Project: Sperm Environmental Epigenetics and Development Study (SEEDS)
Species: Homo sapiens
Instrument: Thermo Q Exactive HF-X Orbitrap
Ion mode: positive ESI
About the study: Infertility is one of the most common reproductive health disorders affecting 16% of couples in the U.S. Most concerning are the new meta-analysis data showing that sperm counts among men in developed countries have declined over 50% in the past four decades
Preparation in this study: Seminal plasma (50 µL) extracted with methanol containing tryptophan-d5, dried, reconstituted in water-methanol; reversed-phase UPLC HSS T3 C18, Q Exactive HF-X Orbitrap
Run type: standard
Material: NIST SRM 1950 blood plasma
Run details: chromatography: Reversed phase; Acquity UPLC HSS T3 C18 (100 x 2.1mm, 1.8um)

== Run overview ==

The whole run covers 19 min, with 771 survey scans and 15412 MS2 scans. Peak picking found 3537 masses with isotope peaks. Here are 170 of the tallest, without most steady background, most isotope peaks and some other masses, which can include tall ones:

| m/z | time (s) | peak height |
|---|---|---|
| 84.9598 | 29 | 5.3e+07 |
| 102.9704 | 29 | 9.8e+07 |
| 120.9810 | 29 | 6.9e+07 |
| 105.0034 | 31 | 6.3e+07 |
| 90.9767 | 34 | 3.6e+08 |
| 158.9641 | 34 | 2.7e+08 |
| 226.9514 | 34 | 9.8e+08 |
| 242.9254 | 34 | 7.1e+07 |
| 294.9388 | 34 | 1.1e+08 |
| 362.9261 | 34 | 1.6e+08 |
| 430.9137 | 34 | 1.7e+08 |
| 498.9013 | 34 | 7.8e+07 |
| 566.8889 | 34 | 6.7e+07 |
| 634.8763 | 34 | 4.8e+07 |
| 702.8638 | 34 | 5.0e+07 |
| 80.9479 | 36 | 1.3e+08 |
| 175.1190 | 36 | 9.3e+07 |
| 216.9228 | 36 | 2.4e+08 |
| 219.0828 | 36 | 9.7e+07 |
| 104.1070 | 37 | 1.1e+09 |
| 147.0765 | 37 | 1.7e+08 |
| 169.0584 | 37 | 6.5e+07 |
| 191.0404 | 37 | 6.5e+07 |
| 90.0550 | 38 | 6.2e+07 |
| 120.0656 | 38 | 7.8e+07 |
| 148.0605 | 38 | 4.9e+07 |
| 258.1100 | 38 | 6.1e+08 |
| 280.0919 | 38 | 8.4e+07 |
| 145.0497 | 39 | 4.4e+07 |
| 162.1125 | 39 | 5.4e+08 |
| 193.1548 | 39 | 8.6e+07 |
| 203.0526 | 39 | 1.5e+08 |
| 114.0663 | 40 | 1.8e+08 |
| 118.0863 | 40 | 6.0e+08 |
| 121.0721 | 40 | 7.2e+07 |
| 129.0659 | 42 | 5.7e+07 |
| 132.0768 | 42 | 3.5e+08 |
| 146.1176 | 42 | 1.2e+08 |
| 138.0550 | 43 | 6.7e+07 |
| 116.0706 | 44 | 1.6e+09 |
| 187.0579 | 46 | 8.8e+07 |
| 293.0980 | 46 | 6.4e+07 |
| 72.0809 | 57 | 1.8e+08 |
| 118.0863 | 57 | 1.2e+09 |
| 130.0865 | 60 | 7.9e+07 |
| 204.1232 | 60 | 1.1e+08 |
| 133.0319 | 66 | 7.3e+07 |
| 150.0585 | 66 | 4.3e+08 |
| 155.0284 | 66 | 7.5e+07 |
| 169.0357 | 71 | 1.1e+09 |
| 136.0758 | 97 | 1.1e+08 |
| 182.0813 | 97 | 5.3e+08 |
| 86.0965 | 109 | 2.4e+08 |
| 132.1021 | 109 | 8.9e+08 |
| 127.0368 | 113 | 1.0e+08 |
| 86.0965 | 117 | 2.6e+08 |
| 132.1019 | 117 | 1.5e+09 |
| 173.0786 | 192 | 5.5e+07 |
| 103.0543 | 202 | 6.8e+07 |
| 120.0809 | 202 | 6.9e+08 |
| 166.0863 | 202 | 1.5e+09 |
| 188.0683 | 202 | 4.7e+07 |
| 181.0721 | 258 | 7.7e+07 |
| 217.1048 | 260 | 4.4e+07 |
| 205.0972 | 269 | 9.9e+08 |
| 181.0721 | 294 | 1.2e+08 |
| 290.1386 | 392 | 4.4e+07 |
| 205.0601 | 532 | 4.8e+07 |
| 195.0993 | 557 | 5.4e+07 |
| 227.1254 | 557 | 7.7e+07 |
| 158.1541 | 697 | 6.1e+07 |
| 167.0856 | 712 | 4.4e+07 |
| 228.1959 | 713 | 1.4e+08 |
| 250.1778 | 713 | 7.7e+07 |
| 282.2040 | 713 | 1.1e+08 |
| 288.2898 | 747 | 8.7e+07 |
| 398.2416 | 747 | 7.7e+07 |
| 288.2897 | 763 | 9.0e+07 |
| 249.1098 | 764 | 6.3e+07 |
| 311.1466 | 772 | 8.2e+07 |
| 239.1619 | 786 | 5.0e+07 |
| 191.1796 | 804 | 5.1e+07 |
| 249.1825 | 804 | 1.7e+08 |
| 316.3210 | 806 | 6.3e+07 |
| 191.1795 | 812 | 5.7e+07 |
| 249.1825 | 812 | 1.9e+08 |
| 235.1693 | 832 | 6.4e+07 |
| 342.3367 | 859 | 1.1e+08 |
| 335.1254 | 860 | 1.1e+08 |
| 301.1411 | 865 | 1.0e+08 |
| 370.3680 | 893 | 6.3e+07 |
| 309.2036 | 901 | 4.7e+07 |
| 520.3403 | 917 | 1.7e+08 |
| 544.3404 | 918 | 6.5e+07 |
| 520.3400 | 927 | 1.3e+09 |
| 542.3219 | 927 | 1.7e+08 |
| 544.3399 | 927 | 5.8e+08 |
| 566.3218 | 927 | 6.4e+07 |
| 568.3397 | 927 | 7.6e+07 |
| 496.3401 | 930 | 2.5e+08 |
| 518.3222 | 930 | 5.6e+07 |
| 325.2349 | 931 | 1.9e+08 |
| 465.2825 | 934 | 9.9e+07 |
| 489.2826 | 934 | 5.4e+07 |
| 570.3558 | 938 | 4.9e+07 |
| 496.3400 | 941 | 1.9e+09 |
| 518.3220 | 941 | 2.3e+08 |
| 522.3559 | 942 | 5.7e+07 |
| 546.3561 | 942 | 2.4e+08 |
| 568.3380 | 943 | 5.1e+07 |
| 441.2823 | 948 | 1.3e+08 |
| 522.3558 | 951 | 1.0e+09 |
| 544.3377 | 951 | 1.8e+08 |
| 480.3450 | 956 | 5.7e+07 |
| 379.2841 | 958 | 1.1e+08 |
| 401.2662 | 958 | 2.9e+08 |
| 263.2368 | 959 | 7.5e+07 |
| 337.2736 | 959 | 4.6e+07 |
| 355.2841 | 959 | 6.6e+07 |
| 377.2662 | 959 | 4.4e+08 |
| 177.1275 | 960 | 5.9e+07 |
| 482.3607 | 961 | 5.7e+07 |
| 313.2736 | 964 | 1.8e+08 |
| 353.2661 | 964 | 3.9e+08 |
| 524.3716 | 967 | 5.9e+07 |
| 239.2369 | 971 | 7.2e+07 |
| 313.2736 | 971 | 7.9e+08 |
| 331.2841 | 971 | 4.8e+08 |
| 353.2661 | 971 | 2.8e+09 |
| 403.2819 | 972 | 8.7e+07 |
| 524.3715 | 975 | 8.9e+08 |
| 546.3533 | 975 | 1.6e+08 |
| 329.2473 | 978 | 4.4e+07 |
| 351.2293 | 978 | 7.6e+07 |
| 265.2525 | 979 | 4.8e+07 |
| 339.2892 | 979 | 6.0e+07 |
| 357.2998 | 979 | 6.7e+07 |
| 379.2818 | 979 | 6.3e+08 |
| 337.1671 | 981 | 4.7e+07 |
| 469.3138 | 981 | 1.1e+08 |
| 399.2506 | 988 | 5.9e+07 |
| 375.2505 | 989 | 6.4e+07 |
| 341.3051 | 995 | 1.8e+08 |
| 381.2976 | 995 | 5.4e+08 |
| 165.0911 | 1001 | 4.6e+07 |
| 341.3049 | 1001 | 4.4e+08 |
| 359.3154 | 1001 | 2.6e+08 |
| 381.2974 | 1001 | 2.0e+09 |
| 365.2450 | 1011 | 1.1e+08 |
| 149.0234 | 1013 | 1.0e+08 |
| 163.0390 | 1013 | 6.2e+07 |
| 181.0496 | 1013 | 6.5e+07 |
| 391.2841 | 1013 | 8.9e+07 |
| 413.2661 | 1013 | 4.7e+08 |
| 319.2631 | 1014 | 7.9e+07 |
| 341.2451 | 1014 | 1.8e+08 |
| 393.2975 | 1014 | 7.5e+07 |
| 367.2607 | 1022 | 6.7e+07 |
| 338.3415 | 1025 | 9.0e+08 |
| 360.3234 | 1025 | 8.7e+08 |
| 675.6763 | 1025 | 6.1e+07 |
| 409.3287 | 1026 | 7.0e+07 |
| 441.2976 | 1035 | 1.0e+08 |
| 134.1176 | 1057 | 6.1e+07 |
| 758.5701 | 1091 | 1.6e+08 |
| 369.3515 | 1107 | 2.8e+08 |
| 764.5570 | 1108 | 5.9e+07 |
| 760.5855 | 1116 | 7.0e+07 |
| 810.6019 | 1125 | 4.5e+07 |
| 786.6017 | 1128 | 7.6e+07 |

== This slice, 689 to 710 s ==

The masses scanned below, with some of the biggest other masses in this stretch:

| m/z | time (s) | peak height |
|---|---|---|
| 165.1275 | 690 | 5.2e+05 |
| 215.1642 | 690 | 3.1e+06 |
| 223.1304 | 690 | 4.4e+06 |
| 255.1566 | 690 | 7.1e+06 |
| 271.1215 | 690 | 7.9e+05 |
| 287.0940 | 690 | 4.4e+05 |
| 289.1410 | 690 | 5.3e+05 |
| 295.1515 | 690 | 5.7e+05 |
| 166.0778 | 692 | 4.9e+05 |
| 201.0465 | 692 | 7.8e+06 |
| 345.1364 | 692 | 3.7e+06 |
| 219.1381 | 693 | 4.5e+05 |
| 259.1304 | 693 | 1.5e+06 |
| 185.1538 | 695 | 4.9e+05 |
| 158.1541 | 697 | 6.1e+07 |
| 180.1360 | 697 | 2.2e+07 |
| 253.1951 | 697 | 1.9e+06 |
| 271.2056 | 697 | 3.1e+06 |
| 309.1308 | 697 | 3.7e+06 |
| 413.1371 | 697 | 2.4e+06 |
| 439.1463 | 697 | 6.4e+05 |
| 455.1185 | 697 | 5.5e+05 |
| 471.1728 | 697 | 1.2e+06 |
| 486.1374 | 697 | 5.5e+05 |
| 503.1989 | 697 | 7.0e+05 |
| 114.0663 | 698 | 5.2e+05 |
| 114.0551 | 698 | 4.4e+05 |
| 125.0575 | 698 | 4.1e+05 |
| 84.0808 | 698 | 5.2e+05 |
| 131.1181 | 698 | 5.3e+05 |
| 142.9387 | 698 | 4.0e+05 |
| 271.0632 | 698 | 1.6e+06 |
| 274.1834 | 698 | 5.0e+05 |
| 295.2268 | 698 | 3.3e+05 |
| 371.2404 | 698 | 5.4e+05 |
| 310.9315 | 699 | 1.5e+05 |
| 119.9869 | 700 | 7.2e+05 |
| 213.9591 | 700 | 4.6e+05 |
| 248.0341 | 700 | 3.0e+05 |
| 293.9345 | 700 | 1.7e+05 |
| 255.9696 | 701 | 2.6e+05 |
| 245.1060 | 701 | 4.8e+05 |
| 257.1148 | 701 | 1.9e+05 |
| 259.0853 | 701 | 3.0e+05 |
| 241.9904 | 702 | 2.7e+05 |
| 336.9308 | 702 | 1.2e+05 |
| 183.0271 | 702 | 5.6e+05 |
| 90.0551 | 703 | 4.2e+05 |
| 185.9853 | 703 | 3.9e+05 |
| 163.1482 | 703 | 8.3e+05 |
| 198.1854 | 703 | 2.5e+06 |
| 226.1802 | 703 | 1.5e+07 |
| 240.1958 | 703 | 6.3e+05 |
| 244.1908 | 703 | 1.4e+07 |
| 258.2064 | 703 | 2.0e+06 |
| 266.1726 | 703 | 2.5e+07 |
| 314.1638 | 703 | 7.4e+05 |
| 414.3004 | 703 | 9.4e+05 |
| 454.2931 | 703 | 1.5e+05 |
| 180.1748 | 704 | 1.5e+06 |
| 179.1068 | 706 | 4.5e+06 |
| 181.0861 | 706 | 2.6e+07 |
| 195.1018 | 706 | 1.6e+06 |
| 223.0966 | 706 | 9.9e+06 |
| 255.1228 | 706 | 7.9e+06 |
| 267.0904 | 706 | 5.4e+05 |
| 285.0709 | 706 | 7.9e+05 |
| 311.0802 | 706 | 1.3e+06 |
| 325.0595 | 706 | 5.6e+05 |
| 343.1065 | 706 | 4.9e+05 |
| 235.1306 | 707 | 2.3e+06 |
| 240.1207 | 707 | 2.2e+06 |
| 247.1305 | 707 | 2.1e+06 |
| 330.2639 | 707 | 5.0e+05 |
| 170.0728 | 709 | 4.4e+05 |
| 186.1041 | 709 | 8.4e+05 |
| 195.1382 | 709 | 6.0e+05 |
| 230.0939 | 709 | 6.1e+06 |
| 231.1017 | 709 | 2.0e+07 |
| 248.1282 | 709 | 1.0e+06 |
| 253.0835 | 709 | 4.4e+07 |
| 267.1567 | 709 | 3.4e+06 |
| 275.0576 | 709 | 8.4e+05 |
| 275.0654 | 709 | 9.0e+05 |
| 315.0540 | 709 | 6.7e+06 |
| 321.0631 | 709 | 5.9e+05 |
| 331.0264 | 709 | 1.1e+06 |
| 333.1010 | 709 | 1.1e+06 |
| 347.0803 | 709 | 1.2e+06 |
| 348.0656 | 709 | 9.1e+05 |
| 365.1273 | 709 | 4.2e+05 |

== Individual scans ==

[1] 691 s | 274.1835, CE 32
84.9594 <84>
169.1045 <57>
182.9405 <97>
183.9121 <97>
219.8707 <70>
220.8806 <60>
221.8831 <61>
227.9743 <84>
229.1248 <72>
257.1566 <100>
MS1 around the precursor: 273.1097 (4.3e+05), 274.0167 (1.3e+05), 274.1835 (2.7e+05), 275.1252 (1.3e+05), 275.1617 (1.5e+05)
Precursor loses NH3 to 257.1566, C2H7N to 229.1248.

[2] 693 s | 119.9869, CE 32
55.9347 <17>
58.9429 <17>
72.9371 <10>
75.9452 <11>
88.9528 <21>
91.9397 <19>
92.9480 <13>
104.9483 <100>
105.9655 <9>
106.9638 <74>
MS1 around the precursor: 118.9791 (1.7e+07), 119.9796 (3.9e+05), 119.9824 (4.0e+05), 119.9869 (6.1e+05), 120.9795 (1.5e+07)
Likely inorganic or metal-containing ion. Estimated probability 0.80. The spectrum may be mixed.

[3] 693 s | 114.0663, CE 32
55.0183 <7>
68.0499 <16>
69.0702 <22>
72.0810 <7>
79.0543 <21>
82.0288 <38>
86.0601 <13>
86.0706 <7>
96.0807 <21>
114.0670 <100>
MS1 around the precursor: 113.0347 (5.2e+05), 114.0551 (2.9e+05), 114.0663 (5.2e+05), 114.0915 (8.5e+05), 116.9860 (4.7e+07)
The ion is C4H8N3O+. The spectrum may be mixed.

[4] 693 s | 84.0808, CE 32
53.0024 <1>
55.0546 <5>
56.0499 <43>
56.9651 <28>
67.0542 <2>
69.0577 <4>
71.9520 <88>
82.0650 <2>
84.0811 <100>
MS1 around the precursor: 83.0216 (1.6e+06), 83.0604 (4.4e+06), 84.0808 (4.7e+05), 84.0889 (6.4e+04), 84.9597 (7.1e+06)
The ion is C5H10N+. The spectrum may be mixed.

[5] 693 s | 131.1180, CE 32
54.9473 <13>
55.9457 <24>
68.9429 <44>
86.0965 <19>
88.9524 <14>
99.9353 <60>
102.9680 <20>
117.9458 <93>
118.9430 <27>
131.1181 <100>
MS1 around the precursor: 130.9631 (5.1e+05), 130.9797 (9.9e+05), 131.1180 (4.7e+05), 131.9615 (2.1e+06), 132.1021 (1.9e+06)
Likely inorganic or metal-containing ion. Estimated probability 0.80. The spectrum may be mixed.

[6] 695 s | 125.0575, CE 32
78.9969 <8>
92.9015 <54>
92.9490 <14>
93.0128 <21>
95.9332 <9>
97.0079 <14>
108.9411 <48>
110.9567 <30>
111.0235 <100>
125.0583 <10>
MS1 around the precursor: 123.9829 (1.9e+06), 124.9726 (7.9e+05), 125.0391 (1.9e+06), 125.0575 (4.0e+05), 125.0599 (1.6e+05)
Unknown. The spectrum may be mixed.

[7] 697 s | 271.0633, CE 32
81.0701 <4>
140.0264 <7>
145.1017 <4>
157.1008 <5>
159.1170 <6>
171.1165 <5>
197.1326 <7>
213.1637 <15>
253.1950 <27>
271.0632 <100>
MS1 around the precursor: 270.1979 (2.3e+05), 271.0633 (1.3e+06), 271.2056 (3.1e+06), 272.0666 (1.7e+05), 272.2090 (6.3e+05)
Fragments with one fitting formula: 145.1017 C11H13+, 81.0701 C6H9+. The spectrum may be mixed.

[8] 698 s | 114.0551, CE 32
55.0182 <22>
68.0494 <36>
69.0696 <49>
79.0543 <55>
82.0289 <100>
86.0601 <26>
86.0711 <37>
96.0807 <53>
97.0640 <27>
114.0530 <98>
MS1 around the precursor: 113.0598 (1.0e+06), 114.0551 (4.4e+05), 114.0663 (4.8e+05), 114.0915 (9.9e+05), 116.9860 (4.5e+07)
Likely formula C5H7NO2 ([M+H]+, ion C5H8NO2+). The spectrum may be mixed.

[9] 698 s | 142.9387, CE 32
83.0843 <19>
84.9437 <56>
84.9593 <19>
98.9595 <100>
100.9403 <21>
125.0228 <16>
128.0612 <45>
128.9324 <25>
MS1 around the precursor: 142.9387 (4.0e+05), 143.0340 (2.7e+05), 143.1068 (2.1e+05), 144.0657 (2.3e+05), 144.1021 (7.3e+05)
Likely inorganic or metal-containing ion. Estimated probability 0.80. The spectrum may be mixed.

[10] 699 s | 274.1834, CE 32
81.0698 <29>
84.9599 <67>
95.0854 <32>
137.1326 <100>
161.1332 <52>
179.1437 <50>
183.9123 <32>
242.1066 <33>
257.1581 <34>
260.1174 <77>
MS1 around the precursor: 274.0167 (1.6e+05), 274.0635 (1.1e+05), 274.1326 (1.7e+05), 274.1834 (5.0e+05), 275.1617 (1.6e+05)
Precursor loses NH3 to 257.1581. Fragments with one fitting formula: 137.1326 C10H17+, 95.0854 C7H11+, 81.0698 C6H9+.

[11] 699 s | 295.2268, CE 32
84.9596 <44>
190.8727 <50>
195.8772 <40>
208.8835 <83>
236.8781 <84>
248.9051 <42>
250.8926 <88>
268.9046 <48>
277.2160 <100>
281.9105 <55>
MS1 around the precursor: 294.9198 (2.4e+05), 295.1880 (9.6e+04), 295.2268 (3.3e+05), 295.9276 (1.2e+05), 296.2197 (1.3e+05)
Precursor loses H2O to 277.2160. The spectrum may be mixed.

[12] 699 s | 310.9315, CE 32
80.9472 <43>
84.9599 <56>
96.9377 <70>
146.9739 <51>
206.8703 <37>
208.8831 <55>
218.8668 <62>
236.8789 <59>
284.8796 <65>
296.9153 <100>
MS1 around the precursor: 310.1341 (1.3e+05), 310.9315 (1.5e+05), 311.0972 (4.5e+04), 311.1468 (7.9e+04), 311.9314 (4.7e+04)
Likely inorganic or metal-containing ion. Estimated probability 0.80. The spectrum may be mixed.

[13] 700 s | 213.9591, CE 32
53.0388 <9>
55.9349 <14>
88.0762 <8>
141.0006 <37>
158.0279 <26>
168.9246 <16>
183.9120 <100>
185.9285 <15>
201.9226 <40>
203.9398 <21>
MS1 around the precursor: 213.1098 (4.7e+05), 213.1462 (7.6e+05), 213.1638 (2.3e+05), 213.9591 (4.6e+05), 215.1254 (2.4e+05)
Reads as iron adduct ion (FeC6H7N2OCl+). Estimated probability 0.67.

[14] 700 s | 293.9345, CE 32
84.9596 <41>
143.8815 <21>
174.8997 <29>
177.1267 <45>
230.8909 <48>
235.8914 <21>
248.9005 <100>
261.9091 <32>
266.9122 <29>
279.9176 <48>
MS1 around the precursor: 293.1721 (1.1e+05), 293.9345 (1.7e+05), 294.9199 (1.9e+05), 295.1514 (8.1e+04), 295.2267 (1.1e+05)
Likely inorganic or metal-containing ion. Estimated probability 0.80.

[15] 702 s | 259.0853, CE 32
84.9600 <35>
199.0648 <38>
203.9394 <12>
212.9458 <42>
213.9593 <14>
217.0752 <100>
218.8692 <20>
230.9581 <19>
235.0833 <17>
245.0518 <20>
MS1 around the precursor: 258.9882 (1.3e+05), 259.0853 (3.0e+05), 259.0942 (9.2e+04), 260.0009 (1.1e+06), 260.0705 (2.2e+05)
Precursor loses C2H2O to 217.0752, C2H4O2 to 199.0648. The spectrum may be mixed.

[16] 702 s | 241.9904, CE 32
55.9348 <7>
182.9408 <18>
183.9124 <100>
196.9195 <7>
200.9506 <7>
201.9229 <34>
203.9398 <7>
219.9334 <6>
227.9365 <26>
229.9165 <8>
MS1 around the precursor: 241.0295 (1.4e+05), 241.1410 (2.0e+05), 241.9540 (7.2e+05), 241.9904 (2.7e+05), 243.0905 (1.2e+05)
Likely inorganic or metal-containing ion. Estimated probability 0.80. The spectrum may be mixed.

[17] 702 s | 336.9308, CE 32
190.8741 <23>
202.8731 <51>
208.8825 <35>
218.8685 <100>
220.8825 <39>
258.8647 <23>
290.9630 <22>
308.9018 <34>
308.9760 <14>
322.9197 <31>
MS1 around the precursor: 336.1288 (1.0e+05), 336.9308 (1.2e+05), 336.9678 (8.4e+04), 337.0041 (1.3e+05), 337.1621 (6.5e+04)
Likely inorganic or metal-containing ion. Estimated probability 0.80. The spectrum may be mixed.

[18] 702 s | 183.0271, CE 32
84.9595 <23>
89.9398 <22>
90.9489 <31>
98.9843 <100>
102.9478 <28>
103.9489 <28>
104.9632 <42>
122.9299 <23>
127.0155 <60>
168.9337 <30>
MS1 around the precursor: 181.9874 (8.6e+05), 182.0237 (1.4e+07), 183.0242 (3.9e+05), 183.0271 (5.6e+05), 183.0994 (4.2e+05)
Likely inorganic or metal-containing ion. Estimated probability 0.80. The spectrum may be mixed.

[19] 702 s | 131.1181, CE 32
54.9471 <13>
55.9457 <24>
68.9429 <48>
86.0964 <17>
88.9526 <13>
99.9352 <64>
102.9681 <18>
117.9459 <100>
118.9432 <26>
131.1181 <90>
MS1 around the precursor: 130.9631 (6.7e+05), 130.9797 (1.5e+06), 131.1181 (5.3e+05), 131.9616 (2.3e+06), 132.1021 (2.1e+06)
Likely inorganic or metal-containing ion. Estimated probability 0.80. The spectrum may be mixed.

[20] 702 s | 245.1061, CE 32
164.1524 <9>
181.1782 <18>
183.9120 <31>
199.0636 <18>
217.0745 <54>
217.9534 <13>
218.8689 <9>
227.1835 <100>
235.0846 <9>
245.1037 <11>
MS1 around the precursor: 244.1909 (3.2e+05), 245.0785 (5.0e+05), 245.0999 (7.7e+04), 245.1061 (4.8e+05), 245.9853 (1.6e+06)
Precursor loses C2H4 to 217.0745. The spectrum may be mixed.

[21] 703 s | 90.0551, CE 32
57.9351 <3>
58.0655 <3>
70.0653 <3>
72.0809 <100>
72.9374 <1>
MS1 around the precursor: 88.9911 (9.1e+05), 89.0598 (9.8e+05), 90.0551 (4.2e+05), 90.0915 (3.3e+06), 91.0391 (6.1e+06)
Ion formula probably C3H8NO2+. Some main peaks are unassigned, so the spectrum may be mixed. The spectrum may be mixed.

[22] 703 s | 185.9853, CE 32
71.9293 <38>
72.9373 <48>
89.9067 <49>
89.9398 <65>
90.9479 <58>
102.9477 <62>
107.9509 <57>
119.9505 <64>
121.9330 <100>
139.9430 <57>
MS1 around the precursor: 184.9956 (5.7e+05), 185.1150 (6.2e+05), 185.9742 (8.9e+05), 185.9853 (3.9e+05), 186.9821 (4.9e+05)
Likely inorganic or metal-containing ion. Estimated probability 0.80. The spectrum may be mixed.

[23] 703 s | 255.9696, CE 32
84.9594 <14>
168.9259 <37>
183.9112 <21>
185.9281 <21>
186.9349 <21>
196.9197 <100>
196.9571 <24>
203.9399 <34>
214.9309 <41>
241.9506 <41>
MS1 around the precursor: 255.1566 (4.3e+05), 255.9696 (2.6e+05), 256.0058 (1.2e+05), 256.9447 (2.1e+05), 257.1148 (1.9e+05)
Likely inorganic or metal-containing ion. Estimated probability 0.80. The spectrum may be mixed.

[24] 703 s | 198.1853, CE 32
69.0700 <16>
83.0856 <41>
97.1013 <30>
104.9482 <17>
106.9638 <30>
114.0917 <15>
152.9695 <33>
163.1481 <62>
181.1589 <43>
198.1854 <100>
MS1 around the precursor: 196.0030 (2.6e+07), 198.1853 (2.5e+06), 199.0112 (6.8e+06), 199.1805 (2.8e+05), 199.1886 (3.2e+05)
Ion formula probably C12H24NO+. Estimated probability 0.56.
Annotated peaks: 198.1854 C12H24NO+ (precursor); 181.1589 C12H21O+ loss of NH3; 163.1481 C12H19+ loss of H2O + NH3; 114.0917 C6H12NO+ loss of C6H12; 97.1013 C7H13+ loss of C5H11NO; 83.0856 C6H11+ loss of C6H13NO; 69.0700 C5H9+ loss of C7H15NO

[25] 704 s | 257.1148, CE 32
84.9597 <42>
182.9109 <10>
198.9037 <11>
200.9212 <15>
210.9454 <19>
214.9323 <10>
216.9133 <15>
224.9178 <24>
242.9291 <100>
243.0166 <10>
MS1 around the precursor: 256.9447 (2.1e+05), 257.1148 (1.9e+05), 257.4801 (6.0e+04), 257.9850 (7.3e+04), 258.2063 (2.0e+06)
Likely inorganic or metal-containing ion. Estimated probability 0.80. The spectrum may be mixed.

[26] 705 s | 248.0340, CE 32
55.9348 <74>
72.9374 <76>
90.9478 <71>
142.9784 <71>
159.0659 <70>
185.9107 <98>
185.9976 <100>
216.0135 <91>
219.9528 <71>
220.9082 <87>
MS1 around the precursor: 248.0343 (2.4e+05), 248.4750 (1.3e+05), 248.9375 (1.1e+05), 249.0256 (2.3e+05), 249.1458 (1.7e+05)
Likely inorganic or metal-containing ion. Estimated probability 0.80.

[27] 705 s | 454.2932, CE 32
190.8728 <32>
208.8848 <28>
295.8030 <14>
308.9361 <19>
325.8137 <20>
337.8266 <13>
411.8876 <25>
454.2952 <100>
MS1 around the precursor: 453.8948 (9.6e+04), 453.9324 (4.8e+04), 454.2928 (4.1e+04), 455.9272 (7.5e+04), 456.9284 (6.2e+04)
Ion formula probably C21H45NO7P+. Some main peaks are unassigned, so the spectrum may be mixed. The spectrum may be mixed.

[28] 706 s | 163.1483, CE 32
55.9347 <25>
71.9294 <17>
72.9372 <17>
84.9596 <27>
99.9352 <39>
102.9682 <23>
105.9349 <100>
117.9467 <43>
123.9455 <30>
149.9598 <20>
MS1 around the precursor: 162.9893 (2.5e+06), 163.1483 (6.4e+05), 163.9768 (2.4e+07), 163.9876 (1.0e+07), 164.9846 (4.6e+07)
The ion is C12H19+. May be an in-source fragment. Some main peaks are unassigned, so the spectrum may be mixed. The spectrum may be mixed.

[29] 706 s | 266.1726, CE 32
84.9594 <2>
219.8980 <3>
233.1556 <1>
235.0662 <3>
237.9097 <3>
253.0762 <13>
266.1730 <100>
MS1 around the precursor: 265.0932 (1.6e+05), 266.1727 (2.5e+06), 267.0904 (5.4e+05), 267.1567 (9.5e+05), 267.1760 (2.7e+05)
The ion is C13H25NNaO3+. This ion alone may not settle the call.

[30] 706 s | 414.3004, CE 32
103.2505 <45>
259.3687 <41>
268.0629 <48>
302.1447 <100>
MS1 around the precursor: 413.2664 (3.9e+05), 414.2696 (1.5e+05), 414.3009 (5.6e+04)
The ion is C26H40NO3+. This scan alone may not settle the call. The spectrum may be mixed.

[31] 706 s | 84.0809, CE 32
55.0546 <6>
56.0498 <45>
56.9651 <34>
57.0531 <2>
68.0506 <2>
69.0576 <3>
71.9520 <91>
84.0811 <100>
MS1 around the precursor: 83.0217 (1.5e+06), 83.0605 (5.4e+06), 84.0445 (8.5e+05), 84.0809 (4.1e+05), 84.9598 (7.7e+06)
The ion is C5H10N+. The spectrum may be mixed.

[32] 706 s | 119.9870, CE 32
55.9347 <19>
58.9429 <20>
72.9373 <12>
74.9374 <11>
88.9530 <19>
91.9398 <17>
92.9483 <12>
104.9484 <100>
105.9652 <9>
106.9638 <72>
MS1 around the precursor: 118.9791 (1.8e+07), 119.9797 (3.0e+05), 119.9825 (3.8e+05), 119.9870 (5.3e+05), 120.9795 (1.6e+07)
Likely inorganic or metal-containing ion. Estimated probability 0.80. The spectrum may be mixed.

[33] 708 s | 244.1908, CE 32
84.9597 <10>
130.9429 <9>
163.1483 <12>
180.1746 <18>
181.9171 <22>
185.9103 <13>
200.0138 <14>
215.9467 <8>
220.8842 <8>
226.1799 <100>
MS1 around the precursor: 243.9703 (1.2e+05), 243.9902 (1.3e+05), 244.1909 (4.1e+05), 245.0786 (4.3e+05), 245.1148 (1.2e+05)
[M+H]+ of C13H25NO3; a weak lead is N-Undecanoylglycine, CCCCCCCCCCC(=O)NCC(=O)O or something close to it. Estimated probability 0.51. The spectrum may be mixed.
Annotated peaks: 226.1799 C13H24NO2+ loss of H2O; 180.1746 C12H22N+ loss of CH2O2 + H2O; 163.1483 C12H19+

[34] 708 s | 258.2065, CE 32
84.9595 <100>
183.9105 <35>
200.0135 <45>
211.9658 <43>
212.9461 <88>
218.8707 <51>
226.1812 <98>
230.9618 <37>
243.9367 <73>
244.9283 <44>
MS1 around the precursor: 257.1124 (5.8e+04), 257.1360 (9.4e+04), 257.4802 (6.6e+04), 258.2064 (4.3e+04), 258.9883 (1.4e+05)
Ion formula probably C14H28NO3+. Some main peaks are unassigned, so the spectrum may be mixed. The spectrum may be mixed.

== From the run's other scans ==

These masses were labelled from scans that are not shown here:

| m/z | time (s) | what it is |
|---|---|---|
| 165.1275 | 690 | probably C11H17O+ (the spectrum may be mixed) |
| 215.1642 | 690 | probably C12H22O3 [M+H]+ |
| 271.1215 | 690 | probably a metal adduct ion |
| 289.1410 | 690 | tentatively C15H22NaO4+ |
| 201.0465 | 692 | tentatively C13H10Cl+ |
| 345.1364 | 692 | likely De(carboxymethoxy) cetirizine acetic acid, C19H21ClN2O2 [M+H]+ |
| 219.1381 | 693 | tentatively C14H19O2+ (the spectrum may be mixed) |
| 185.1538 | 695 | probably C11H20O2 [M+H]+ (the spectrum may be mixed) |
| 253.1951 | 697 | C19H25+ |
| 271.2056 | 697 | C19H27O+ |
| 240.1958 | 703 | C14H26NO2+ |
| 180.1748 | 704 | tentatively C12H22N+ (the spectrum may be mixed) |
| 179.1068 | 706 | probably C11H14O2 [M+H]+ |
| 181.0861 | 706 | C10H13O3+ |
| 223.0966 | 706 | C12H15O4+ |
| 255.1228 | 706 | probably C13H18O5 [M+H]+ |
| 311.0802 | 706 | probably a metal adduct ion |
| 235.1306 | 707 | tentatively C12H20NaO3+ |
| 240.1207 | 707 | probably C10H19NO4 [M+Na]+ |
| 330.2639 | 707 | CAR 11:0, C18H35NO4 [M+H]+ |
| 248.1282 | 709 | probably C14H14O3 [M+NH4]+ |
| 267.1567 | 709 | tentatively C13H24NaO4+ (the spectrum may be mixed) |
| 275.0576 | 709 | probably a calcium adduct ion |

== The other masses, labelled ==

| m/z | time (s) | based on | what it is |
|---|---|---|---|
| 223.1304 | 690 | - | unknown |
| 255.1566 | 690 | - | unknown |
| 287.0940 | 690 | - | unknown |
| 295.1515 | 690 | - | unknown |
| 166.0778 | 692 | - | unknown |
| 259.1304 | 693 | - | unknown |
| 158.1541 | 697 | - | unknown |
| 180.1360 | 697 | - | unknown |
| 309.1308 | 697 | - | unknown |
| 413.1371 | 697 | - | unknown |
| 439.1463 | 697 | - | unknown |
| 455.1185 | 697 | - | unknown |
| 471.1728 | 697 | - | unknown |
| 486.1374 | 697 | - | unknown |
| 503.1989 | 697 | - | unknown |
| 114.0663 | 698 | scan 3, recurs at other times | probably C4H8N3O+ (the spectrum may be mixed) (perhaps background, or a peak's tail) |
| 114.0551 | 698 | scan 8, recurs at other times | probably C5H7NO2 [M+H]+ (the spectrum may be mixed) (perhaps background, or a peak's tail) |
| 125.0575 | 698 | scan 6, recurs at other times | unknown (perhaps background, or a peak's tail) |
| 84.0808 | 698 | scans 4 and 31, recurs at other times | probably C5H10N+ (the spectrum may be mixed) (perhaps background, or a peak's tail) |
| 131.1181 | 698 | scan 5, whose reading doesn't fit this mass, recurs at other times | unknown (perhaps background, or a peak's tail) |
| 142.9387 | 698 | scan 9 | probably an inorganic or metal-containing ion |
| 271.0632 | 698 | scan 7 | unknown |
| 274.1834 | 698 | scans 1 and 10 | unknown |
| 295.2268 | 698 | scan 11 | unknown |
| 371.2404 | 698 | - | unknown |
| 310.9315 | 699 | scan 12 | probably an inorganic or metal-containing ion |
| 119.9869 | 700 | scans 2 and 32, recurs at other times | probably an inorganic or metal-containing ion (perhaps background, or a peak's tail) |
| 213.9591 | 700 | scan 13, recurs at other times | probably an iron adduct ion (perhaps background, or a peak's tail) |
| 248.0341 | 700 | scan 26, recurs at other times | probably an inorganic or metal-containing ion (perhaps background, or a peak's tail) |
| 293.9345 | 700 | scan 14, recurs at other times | probably an inorganic or metal-containing ion (perhaps background, or a peak's tail) |
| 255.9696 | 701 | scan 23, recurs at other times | probably an inorganic or metal-containing ion (perhaps background, or a peak's tail) |
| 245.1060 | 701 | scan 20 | unknown |
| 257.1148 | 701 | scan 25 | probably an inorganic or metal-containing ion |
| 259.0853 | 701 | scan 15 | unknown |
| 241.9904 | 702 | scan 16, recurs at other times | probably an inorganic or metal-containing ion (perhaps background, or a peak's tail) |
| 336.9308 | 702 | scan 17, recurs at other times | probably an inorganic or metal-containing ion (perhaps background, or a peak's tail) |
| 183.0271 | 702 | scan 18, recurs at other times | probably an inorganic or metal-containing ion (perhaps background, or a peak's tail) |
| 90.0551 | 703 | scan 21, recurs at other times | tentatively C3H8NO2+ (the spectrum may be mixed) (perhaps background, or a peak's tail) |
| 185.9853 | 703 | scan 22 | probably an inorganic or metal-containing ion |
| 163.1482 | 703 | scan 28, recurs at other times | probably C12H19+ (the spectrum may be mixed) (perhaps background, or a peak's tail) |
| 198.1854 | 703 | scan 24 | tentatively C12H24NO+ |
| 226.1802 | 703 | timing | probably [M+H-H2O]+ of the molecule that gives 244.1908 (tentatively N-Undecanoylglycine or an isomer) |
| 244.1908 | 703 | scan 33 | tentatively N-Undecanoylglycine or an isomer, C13H25NO3 [M+H]+ (the spectrum may be mixed) |
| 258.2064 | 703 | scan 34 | tentatively C14H28NO3+ (the spectrum may be mixed) |
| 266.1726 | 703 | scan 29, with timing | probably [M+Na]+ of the molecule that gives 244.1908 (tentatively N-Undecanoylglycine or an isomer) |
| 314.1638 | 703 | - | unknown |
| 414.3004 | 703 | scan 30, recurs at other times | probably C26H40NO3+ (the spectrum may be mixed) (perhaps background, or a peak's tail) |
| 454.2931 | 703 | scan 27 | tentatively C21H45NO7P+ (the spectrum may be mixed) |
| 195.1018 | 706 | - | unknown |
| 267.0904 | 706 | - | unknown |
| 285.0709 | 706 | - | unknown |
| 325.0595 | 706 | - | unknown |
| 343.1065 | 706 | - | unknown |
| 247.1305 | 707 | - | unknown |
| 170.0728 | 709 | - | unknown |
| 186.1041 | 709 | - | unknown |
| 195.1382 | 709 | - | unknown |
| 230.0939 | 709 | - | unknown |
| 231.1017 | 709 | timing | probably [M+H]+ of the molecule that gives 248.1282 (C14H14O3) |
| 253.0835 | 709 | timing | probably [M+Na]+ of the molecule that gives 248.1282 (C14H14O3) |
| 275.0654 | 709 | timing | probably [M+2Na-H]+ of the molecule that gives 248.1282 (C14H14O3) |
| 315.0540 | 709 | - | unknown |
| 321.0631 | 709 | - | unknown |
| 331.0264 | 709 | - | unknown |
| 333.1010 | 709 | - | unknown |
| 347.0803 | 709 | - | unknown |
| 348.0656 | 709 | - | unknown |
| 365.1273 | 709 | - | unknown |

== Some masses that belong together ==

- At 703 s, 3 masses probably come from one molecule, tentatively N-Undecanoylglycine or an isomer (C13H25NO3): 244.1908 [M+H]+, 266.1726 [M+Na]+ and 226.1802 [M+H-H2O]+.
- At 709 s, 4 masses probably come from one molecule, C14H14O3: 248.1282 [M+NH4]+, 231.1017 [M+H]+, 253.0835 [M+Na]+ and 275.0654 [M+2Na-H]+.